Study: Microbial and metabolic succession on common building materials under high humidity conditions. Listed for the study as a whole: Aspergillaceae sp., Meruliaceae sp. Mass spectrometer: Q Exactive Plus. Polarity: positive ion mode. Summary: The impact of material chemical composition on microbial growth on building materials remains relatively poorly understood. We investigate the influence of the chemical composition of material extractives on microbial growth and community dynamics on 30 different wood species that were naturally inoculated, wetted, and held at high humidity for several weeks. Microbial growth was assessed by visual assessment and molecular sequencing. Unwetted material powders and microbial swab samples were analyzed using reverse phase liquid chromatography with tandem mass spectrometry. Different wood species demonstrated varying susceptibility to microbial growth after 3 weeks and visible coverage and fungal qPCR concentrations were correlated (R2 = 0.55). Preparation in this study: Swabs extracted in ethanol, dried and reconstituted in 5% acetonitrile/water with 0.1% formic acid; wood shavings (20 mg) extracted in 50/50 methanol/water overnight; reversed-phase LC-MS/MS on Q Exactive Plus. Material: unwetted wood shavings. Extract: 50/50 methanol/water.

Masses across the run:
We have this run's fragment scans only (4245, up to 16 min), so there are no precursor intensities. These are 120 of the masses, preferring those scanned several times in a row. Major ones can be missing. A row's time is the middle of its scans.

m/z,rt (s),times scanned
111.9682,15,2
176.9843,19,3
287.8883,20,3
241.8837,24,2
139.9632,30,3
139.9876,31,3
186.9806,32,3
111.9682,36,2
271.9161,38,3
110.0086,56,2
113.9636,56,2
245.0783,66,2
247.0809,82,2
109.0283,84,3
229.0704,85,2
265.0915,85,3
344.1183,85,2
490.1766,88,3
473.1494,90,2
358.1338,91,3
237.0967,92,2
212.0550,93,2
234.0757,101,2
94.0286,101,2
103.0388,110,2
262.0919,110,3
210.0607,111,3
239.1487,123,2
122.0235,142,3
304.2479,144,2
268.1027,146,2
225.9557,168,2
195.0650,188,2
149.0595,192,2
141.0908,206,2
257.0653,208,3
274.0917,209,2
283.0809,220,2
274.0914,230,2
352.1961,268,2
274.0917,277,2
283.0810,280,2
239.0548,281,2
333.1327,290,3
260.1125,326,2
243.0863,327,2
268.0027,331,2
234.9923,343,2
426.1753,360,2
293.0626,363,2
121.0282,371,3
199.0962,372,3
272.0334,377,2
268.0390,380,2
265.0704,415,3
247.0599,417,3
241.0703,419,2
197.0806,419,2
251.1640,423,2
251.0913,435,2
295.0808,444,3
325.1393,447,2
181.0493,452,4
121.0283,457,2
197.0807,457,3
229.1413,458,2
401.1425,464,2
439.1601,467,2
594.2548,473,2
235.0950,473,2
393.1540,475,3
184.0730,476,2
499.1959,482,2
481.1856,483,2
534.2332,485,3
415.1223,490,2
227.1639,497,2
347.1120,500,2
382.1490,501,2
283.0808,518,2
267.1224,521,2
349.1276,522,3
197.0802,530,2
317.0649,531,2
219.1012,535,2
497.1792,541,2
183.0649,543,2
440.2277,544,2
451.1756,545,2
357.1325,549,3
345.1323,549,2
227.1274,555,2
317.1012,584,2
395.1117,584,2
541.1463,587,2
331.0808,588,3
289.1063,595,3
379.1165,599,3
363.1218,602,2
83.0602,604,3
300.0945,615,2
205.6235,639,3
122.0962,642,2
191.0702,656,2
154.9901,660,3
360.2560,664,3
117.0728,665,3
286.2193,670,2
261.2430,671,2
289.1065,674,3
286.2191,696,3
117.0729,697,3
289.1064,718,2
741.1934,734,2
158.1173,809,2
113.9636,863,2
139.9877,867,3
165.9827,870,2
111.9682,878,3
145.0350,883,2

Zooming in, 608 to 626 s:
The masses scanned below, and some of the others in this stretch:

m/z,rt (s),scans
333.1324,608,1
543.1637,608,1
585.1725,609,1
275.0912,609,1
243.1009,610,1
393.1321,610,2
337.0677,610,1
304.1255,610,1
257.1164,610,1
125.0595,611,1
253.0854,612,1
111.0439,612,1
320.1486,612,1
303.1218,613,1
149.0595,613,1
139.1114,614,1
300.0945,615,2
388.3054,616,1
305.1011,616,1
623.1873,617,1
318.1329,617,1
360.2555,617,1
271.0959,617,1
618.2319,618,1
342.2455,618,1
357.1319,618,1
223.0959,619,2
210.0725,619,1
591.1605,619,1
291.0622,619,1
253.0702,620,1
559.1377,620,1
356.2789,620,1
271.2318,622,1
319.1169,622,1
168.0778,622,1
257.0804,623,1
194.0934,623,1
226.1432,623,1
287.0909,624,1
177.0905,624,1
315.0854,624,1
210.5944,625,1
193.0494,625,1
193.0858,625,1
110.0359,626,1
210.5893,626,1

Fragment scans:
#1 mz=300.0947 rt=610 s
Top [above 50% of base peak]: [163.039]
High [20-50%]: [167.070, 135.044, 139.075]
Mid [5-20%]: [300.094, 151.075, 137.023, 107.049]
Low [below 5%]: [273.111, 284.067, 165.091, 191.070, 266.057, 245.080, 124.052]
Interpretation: Formula: undetermined. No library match.

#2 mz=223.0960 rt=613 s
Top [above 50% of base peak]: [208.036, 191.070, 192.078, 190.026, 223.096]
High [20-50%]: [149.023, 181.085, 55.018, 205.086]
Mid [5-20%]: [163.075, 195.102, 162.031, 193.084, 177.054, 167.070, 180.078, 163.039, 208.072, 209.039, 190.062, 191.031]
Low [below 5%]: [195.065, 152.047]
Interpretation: Likely formula C12H14O4 ([M+H]+, ion C12H15O4+).
Peaks:
  223.096 C12H15O4+ precursor
  205.086 C12H13O3+ loss of H2O
  195.102 C11H15O3+ loss of CO
  195.065 C10H11O4+ loss of C2H4
  192.078 C11H12O3+•
  191.070 C11H11O3+ loss of CH4O
  181.085 C10H13O3+ loss of C2H2O
  177.054 C10H9O3+ loss of C2H6O
  167.070 C9H11O3+ loss of C3H4O
  163.075 C10H11O2+ loss of C2H4O2
  163.039 C9H7O3+ loss of C3H8O
  162.031 C9H6O3+•
  149.023 C8H5O3+ loss of C4H10O
  55.018 C3H3O+

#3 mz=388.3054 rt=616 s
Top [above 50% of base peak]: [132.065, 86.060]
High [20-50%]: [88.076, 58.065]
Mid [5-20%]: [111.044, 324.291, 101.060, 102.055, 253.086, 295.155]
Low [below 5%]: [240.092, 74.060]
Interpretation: Likely formula C21H41NO5 ([M+H]+, ion C21H42NO5+). This scan alone may not settle the call.
Peaks:
  324.291 C20H38NO2+ loss of CH2O2 + H2O
  132.065 C5H10NO3+
  111.044 C6H7O2+
  102.055 C4H8NO2+
  101.060 C5H9O2+
  88.076 C4H10NO+
  86.060 C4H8NO+
  74.060 C3H8NO+
  58.065 C3H8N+

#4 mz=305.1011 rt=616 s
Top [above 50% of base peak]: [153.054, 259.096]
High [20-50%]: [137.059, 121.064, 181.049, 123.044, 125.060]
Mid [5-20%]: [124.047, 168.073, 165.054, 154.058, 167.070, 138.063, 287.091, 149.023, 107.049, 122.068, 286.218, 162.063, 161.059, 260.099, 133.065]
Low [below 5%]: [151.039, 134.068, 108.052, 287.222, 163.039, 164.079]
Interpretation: Composition C16H17O6+; not identified further.
Peaks:
  287.091 C16H15O5+ loss of H2O
  259.096 C15H15O4+ loss of CH2O2
  181.049 C9H9O4+
  167.070 C9H11O3+
  165.054 C9H9O3+
  161.059 C10H9O2+
  153.054 C8H9O3+
  151.039 C8H7O3+
  149.023 C8H5O3+
  137.059 C8H9O2+
  133.065 C9H9O+
  125.060 C7H9O2+
  123.044 C7H7O2+
  121.064 C8H9O+
  107.049 C7H7O+

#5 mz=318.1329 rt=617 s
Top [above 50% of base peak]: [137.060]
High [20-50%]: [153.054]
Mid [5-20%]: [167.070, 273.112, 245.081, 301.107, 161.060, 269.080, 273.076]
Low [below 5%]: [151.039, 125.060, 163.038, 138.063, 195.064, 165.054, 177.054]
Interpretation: Best ion formula, uncertain: C17H20NO5+.
Peaks:
  301.107 C17H17O5+ loss of NH3
  273.112 C16H17O4+ loss of CH3NO
  273.076 C15H13O5+ loss of C2H7N
  269.080 C16H13O4+
  245.081 C14H13O4+ loss of C3H7NO
  167.070 C9H11O3+
  161.060 C10H9O2+
  153.054 C8H9O3+
  137.060 C8H9O2+

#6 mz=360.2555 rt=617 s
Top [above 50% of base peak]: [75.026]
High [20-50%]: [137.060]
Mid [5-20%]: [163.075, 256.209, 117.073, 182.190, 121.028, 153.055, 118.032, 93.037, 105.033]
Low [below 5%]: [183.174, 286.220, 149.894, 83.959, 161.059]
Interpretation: Tentative formulas, best first: C19H38NO3S+, score 0.78. Top candidate: [M+H]+ of C19H37NO3S. Under C19H38NO3S+: fragment formulas: 286.220 C16H32NOS+, 256.209 C15H30NS+, 183.174 C12H23O+, 182.190 C12H24N+, 163.075 C10H11O2+, 153.055 C8H9O3+, 137.060 C8H9O2+, 121.028 C7H5O2+, 118.032 C4H8NOS+, 117.073 C6H13S+, 105.033 C7H5O+, 93.037 C3H9OS+, 75.026 C3H7S+. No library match.

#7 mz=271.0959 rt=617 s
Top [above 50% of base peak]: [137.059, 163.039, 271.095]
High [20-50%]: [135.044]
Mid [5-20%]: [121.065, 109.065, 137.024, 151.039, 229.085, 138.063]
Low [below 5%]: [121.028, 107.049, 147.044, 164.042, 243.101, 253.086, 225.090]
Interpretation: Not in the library, but it fragments like Dihydrodaidzein (O=C1c2ccc(O)cc2OCC1c1ccc(O)cc1) offset by +14.0157 = +CH2. Formula C16H14O4, [M+H]+. Probably one more CH2 (methylated form or homolog); the site is not known. The formula is firmer than the structure.
Peaks:
  271.095 C16H15O4+ precursor
  253.086 C16H13O3+ loss of H2O
  243.101 C15H15O3+ loss of CO
  229.085 C14H13O3+ loss of C2H2O
  225.090 C15H13O2+ loss of CH2O2
  163.039 C9H7O3+
  151.039 C8H7O3+
  147.044 C9H7O2+
  137.059 C8H9O2+
  137.024 C7H5O3+
  135.044 C8H7O2+
  121.065 C8H9O+
  121.028 C7H5O2+
  109.065 C7H9O+
  107.049 C7H7O+

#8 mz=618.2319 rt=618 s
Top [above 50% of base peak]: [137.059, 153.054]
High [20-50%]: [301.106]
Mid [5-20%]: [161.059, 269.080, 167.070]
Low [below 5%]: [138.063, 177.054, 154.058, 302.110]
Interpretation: Best ion formula, uncertain: C34H36NO10+. This ion alone may not settle the call.
Peaks:
  301.106 C17H17O5+
  269.080 C16H13O4+
  167.070 C9H11O3+
  161.059 C10H9O2+
  153.054 C8H9O3+
  137.059 C8H9O2+

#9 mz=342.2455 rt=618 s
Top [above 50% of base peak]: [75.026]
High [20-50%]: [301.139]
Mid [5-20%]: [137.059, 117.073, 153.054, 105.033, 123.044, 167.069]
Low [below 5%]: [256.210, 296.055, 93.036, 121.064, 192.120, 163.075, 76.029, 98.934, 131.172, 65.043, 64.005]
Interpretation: Best ion formula, uncertain: C19H36NO2S+. This scan alone may not settle the call.
Peaks:
  256.210 C15H30NS+ loss of C4H6O2
  163.075 C10H11O2+
  137.059 C8H9O2+
  123.044 C7H7O2+
  121.064 C8H9O+
  117.073 C6H13S+
  105.033 C7H5O+
  93.036 C3H9OS+
  75.026 C3H7S+

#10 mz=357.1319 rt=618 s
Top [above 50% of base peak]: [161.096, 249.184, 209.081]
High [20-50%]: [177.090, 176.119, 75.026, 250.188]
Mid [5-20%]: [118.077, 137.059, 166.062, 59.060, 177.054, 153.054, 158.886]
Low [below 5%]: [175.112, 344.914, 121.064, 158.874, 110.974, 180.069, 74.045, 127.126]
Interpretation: Composition C20H21O6+; not identified further.
Peaks:
  209.081 C11H13O4+
  177.090 C11H13O2+
  177.054 C10H9O3+
  176.119 C12H16O+•
  175.112 C12H15O+
  161.096 C11H13O+
  153.054 C8H9O3+
  137.059 C8H9O2+
  121.064 C8H9O+
  118.077 C9H10+•
Structure candidates, most likely first:
  Pluviatilol, COc1cc(C2OCC3C(c4ccc5c(c4)OCO5)OCC23)ccc1O as [M+H]+ (8%)
  6-hydroxypinoresinol, COc1cc(C2OCC3C2COC3(O)c2ccc(O)c(OC)c2)ccc1O as [M+H-H2O]+ (4%)
  Balanophonin, COc1cc(C2Oc3c(OC)cc(C=CC=O)cc3C2CO)ccc1O as [M+H]+ (4%)
  other (84%)

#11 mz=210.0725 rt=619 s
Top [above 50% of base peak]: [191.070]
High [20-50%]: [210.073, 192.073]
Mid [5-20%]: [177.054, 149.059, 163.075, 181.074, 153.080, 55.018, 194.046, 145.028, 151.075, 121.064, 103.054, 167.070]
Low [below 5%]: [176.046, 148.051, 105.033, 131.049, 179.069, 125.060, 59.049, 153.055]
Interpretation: Small ions: 55.018 C3H3O+. Formula: undetermined. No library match.

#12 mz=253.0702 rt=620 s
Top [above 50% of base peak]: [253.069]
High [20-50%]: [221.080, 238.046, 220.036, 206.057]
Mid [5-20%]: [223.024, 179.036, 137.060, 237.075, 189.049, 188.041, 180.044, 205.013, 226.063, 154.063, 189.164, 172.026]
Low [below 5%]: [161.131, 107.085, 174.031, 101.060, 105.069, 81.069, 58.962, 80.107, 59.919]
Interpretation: Best ion formula, uncertain: C12H13O6+.
Peaks:
  253.069 C12H13O6+ precursor
  238.046 C11H10O6+•
  223.024 C10H7O6+ loss of C2H6
  220.036 C11H8O5+•
  206.057 C11H10O4+•
  154.063 C8H10O3+•
  137.060 C8H9O2+
  107.085 C8H11+
  105.069 C8H9+
  101.060 C5H9O2+
  81.069 C6H9+
Structure candidates for C12H12O6 [M+H]+, most likely first:
  4,6,7-trimethoxy-1-benzofuran-2-carboxylic acid, COc1cc(OC)c2cc(C(=O)O)oc2c1OC (5%)
  8-hydroxy-5,6,7-trimethoxychromen-2-one, COc1c(OC)c(O)c2oc(=O)ccc2c1OC (4%)
  5,7-dihydroxy-6,8-dimethoxy-2-methylchromen-4-one, COc1c(O)c(OC)c2oc(C)cc(=O)c2c1O (3%)
  other (88%)

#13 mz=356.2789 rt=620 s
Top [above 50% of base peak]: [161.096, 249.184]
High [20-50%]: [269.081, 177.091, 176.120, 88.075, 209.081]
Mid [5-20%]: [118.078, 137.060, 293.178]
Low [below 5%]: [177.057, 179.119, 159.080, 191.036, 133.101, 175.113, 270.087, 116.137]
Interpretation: Best ion formula, uncertain: C20H38NO4+.
Peaks:
  177.091 C11H13O2+
  176.120 C12H16O+•
  161.096 C11H13O+
  137.060 C8H9O2+
  118.078 C9H10+•

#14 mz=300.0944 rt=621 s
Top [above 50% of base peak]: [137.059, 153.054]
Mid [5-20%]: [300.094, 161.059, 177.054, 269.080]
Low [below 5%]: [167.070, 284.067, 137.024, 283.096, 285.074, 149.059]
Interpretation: Formula: undetermined. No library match.

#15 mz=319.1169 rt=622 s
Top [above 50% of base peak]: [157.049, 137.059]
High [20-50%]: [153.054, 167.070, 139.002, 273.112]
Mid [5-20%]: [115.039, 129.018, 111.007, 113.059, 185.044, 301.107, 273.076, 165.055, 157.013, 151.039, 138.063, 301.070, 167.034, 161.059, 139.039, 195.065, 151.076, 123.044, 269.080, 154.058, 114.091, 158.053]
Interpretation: Likely formula C17H18O6 ([M+H]+, ion C17H19O6+).
Peaks:
  301.107 C17H17O5+ loss of H2O
  273.112 C16H17O4+ loss of CH2O2
  273.076 C15H13O5+ loss of C2H6O
  269.080 C16H13O4+
  195.065 C10H11O4+
  185.044 C8H9O5+
  167.070 C9H11O3+
  167.034 C8H7O4+
  165.055 C9H9O3+
  161.059 C10H9O2+
  157.049 C7H9O4+
  157.013 C6H5O5+
  153.054 C8H9O3+
  151.076 C9H11O2+
  151.039 C8H7O3+
  139.039 C7H7O3+
  137.059 C8H9O2+
  129.018 C5H5O4+
  123.044 C7H7O2+
  115.039 C5H7O3+
  113.059 C6H9O2+
  111.007 C5H3O3+

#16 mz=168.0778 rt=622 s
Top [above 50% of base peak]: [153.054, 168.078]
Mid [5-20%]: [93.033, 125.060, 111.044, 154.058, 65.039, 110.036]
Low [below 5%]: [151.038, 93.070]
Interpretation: Small ions: 65.039 C5H5+. Tentative formulas, best first: C5H15NO3P+, score 0.39. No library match.

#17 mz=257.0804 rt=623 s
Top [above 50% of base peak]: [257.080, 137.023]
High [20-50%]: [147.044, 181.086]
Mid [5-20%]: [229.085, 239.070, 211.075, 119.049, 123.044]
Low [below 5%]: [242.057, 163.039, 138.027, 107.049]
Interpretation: Composition C15H13O4+; not identified further.
Peaks:
  257.080 C15H13O4+ precursor
  239.070 C15H11O3+ loss of H2O
  229.085 C14H13O3+ loss of CO
  211.075 C14H11O2+ loss of CH2O2
  147.044 C9H7O2+
  137.023 C7H5O3+
  123.044 C7H7O2+
  119.049 C8H7O+

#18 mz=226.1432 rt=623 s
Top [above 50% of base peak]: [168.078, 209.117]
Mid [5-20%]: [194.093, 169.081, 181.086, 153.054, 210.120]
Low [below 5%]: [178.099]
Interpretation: Likely formula C12H16O3 ([M+NH4]+, ion C12H20NO3+).
Peaks:
  209.117 C12H17O3+ loss of NH3
  194.093 C11H14O3+•
  181.086 C10H13O3+ loss of C2H7N
  168.078 C9H12O3+•
  153.054 C8H9O3+ loss of C4H11N
Structure candidates, most likely first:
  Elemicin, C=CCc1cc(OC)c(OC)c(OC)c1 as [M+NH4]+ (36%)
  3,4,5-Trimethoxyamphetamine, COc1cc(CC(C)N)cc(OC)c1OC as [M+H]+ (15%)
  gamma-Asarone, C=CCc1cc(OC)c(OC)cc1OC as [M+NH4]+ (10%)
  other (39%)

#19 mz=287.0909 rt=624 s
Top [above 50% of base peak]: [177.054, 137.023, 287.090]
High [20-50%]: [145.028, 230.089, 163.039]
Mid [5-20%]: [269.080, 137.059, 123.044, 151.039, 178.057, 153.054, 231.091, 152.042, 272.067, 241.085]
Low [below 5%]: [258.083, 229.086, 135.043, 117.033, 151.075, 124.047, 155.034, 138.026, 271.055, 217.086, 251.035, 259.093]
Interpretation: Likely formula C16H14O5 ([M+H]+, ion C16H15O5+).
Peaks:
  287.090 C16H15O5+ precursor
  269.080 C16H13O4+ loss of H2O
  241.085 C15H13O3+ loss of CH2O2
  229.086 C14H13O3+ loss of C2H2O2
  177.054 C10H9O3+
  163.039 C9H7O3+
  153.054 C8H9O3+
  151.039 C8H7O3+
  145.028 C9H5O2+
  137.059 C8H9O2+
  137.023 C7H5O3+
  135.043 C8H7O2+
  123.044 C7H7O2+
  117.033 C8H5O+

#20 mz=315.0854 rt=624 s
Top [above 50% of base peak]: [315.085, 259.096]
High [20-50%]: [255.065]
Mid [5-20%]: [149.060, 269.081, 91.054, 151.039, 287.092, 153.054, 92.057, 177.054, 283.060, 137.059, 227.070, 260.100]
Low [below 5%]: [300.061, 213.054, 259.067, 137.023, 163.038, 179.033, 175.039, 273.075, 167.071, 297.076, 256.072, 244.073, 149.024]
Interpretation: Likely formula C17H14O6 ([M+H]+, ion C17H15O6+).
Peaks:
  315.085 C17H15O6+ precursor
  287.092 C16H15O5+ loss of CO
  283.060 C16H11O5+ loss of CH4O
  269.081 C16H13O4+ loss of CH2O2
  259.096 C15H15O4+ loss of C2O2
  255.065 C15H11O4+ loss of C2H4O2
  227.070 C14H11O3+ loss of C3H4O3
  213.054 C13H9O3+
  179.033 C9H7O4+
  177.054 C10H9O3+
  163.038 C9H7O3+
  153.054 C8H9O3+
  151.039 C8H7O3+
  149.060 C9H9O2+
  137.059 C8H9O2+
  137.023 C7H5O3+
  91.054 C7H7+

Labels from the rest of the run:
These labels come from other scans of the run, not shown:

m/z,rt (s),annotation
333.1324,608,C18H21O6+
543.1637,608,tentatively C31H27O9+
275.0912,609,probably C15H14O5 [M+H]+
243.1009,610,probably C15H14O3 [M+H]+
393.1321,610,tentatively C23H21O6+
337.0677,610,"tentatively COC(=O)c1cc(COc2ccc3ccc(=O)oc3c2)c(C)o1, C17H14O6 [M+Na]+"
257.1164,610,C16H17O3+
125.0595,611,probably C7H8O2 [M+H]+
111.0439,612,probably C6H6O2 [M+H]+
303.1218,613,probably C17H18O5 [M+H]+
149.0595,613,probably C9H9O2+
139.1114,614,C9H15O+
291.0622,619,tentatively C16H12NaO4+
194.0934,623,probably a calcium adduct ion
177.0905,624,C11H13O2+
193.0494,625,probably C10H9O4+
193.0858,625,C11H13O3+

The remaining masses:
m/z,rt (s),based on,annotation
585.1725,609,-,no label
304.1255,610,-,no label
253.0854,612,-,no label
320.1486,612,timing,probably [M+NH4]+ of the molecule that gives 303.1218 (C17H18O5)
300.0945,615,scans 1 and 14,no label
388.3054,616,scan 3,probably C21H41NO5 [M+H]+
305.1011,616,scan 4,C16H17O6+
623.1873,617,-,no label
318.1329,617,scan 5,tentatively C17H20NO5+
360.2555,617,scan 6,no label
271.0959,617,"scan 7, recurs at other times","probably C16H14O4 [M+H]+ (perhaps background, or a peak's tail)"
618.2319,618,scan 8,tentatively C34H36NO10+
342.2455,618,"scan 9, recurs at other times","tentatively C19H36NO2S+ (perhaps background, or a peak's tail)"
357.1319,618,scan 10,C20H21O6+
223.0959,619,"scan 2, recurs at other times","probably C12H14O4 [M+H]+ (perhaps background, or a peak's tail)"
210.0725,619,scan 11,no label
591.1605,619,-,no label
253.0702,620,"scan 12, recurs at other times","tentatively C12H13O6+ (perhaps background, or a peak's tail)"
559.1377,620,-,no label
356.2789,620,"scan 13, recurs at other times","tentatively C20H38NO4+ (perhaps background, or a peak's tail)"
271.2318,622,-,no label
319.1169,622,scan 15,probably C17H18O6 [M+H]+
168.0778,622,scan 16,no label
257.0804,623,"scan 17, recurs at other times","C15H13O4+ (perhaps background, or a peak's tail)"
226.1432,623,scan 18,probably C12H16O3 [M+NH4]+
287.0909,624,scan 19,probably C16H14O5 [M+H]+
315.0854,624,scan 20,probably C17H14O6 [M+H]+
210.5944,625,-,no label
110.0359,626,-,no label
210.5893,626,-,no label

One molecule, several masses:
- At 613 s, 2 masses probably come from one molecule, C17H18O5: 303.1218 [M+H]+ and 320.1486 [M+NH4]+.